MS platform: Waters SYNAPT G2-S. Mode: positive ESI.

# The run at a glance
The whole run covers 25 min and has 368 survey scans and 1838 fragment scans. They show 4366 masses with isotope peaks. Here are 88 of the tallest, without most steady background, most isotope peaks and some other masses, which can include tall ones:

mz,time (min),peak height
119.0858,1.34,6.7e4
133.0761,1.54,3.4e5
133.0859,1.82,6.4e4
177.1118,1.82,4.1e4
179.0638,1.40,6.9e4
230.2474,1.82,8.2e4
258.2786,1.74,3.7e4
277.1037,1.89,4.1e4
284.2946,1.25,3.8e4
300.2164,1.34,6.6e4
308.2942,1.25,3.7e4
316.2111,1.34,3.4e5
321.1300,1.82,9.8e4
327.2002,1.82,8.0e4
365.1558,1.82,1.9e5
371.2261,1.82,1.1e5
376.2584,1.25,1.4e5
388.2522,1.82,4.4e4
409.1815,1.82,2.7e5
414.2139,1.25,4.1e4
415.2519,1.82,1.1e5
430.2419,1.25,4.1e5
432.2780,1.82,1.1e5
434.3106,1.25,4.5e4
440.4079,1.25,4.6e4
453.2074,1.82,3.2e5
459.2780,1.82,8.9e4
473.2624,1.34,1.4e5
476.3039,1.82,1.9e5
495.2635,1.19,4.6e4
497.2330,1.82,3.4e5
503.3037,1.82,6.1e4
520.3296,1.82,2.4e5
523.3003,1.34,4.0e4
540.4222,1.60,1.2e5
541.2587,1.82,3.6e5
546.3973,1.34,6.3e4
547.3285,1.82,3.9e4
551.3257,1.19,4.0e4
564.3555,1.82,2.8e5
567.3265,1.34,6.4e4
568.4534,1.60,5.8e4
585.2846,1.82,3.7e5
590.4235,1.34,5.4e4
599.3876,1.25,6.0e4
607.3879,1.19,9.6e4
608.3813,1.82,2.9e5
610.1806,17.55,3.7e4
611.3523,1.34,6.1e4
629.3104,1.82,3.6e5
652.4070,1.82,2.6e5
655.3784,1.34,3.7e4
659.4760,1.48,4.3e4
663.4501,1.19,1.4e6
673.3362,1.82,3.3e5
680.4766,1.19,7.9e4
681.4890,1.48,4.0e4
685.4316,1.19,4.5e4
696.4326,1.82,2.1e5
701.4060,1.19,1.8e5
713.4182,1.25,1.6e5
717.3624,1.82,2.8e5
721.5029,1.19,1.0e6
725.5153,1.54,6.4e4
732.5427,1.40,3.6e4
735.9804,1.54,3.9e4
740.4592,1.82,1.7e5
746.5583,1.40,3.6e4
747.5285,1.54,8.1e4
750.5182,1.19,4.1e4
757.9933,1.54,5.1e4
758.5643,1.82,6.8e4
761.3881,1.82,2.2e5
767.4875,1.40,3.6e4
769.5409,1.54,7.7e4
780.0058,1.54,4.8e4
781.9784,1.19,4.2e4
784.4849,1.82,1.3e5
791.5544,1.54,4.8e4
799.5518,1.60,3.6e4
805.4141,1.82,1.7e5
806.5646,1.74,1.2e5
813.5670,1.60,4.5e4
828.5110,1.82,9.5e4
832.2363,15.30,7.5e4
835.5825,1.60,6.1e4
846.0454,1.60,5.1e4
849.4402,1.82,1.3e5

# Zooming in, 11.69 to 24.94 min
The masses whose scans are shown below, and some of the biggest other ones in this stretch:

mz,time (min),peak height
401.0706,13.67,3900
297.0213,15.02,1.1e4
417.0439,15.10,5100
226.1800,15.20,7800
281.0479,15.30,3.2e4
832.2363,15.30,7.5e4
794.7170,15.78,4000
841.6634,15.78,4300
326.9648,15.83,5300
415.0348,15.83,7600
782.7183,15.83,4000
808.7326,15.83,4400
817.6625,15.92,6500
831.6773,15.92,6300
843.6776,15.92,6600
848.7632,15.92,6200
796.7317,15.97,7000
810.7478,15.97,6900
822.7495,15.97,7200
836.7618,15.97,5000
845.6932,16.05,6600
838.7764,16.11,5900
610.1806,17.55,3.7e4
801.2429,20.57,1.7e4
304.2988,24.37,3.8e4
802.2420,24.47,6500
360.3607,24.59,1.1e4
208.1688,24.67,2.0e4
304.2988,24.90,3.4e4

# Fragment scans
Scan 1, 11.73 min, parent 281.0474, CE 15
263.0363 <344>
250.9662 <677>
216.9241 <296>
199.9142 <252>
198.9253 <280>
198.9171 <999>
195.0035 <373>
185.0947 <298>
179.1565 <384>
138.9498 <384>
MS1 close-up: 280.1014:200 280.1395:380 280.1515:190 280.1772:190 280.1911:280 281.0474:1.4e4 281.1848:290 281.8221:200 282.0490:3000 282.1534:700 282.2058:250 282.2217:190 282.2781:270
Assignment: No confident match or formula.

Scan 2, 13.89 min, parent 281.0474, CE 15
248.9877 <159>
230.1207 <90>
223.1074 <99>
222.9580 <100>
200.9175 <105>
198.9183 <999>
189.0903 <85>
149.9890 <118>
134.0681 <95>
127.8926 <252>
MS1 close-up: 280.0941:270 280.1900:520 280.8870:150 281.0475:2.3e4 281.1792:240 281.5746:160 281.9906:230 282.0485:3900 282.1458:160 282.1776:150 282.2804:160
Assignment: Not annotated.

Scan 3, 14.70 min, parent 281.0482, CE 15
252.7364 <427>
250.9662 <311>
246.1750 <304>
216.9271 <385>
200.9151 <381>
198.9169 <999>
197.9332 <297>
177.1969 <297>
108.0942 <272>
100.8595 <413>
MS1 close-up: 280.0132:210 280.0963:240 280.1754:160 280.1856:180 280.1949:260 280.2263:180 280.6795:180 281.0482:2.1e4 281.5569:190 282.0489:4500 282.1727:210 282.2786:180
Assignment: No annotation.

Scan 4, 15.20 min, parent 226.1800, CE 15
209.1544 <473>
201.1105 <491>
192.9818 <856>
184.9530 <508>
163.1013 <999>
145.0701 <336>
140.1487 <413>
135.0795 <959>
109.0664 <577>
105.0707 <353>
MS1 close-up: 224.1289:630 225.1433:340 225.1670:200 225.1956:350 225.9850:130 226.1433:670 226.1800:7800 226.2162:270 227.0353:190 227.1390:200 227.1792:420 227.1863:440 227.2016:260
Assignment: Losses from the precursor: NH3 to 209.1544. Best ion formula, uncertain: C13H24NO2+. Some main peaks are unassigned, so the spectrum may be mixed.

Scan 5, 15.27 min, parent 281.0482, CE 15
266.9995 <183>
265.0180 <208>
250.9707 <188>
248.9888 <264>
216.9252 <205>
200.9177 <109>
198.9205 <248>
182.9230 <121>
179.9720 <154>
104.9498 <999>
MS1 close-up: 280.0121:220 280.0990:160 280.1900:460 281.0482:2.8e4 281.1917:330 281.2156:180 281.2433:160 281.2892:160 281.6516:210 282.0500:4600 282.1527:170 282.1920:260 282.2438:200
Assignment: Unassigned.

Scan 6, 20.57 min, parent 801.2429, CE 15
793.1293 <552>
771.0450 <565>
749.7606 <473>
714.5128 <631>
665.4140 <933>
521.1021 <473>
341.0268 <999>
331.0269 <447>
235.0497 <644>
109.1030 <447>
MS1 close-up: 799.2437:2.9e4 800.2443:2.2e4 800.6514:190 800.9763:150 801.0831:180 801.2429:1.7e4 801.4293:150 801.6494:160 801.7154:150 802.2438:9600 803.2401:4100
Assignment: Best ion formula, uncertain: C35H45O21+. Some main peaks are unassigned, so the spectrum may be mixed.

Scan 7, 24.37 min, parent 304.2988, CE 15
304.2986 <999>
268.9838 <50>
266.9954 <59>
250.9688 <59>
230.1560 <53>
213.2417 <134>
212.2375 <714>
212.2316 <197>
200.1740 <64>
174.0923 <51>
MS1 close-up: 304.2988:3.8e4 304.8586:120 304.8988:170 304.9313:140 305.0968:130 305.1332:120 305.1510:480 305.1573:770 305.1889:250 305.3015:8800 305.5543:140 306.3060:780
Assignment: Tentatively Benzododecinium, CCCCCCCCCCCC[N+](C)(C)Cc1ccccc1 or a related isomer (C21H38N, [M]+).
Candidates for C21H38N [M]+, with the chance of each:
Benzododecinium, CCCCCCCCCCCC[N+](C)(C)Cc1ccccc1: 0.24
not listed: 0.76

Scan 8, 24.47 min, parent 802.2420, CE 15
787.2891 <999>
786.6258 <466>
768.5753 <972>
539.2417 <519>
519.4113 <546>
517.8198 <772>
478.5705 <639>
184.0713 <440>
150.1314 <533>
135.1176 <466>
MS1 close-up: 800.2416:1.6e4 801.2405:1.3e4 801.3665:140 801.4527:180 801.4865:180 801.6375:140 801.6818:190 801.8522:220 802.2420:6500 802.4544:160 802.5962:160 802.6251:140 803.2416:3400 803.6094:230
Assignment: Fragments with one fitting formula: 135.1176 C10H15+.

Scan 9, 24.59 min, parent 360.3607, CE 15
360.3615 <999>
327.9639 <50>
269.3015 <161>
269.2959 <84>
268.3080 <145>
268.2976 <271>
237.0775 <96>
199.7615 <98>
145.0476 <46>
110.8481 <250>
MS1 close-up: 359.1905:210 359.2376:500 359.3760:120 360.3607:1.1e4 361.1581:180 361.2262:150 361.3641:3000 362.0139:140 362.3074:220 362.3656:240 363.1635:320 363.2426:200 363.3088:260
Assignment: Best ion formula, uncertain: C25H46N+.

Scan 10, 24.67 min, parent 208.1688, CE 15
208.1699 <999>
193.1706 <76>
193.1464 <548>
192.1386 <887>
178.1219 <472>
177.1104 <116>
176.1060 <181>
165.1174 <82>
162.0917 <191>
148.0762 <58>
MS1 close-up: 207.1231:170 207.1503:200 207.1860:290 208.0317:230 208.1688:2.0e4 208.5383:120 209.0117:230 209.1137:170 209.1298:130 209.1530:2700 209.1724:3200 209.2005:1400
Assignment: Best ion formula, uncertain: C13H22NO+.
Candidates for C13H21NO [M+H]+, with the chance of each:
CC(C)(C)c1ccc(O)c(C(C)(C)C)n1 (in silico): 0.13
not listed: 0.87

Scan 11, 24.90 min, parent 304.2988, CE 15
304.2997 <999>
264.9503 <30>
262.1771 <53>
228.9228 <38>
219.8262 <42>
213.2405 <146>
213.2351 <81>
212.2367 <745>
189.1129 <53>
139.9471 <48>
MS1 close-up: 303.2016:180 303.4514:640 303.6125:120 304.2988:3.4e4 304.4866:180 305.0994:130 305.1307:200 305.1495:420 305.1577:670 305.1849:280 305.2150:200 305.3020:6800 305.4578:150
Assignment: Tentatively Benzododecinium, CCCCCCCCCCCC[N+](C)(C)Cc1ccccc1 or a related isomer (C21H38N, [M]+).

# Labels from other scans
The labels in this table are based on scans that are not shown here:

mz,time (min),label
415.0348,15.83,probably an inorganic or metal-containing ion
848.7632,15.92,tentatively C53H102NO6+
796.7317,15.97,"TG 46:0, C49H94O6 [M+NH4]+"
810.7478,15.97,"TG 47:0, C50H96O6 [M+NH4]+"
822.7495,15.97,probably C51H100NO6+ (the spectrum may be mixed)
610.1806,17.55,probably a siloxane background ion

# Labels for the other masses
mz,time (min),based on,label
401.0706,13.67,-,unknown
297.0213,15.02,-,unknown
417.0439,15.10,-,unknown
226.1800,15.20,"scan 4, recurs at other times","tentatively C13H24NO2+ (the spectrum may be mixed) (perhaps background, or a peak's tail)"
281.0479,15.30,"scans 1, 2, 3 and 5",unknown
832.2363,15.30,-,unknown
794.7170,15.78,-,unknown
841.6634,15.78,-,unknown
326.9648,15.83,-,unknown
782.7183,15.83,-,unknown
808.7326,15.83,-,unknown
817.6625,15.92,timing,probably [M+K]+ of the molecule that gives 796.7317 (TG 46:0)
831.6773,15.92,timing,probably [M+K]+ of the molecule that gives 810.7478 (TG 47:0)
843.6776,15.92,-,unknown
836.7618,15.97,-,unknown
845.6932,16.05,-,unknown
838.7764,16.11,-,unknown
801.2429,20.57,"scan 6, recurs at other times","tentatively C35H45O21+ (the spectrum may be mixed) (perhaps background, or a peak's tail)"
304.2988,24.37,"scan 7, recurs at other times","tentatively Benzododecinium or an isomer, C21H38N [M]+, usually a lab contaminant (perhaps background, or a peak's tail)"
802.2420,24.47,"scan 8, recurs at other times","unknown (perhaps background, or a peak's tail)"
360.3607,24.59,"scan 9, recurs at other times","tentatively C25H46N+ (perhaps background, or a peak's tail)"
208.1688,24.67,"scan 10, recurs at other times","tentatively C13H22NO+ (perhaps background, or a peak's tail)"
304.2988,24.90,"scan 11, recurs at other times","tentatively Benzododecinium or an isomer, C21H38N [M]+, usually a lab contaminant (perhaps background, or a peak's tail)"

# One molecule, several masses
- At 15.97 min, 2 masses probably come from one molecule, TG 46:0 (C49H94O6): 796.7317 [M+NH4]+ and 817.6625 [M+K]+.
- At 15.97 min, 2 masses probably come from one molecule, TG 47:0 (C50H96O6): 810.7478 [M+NH4]+ and 831.6773 [M+K]+.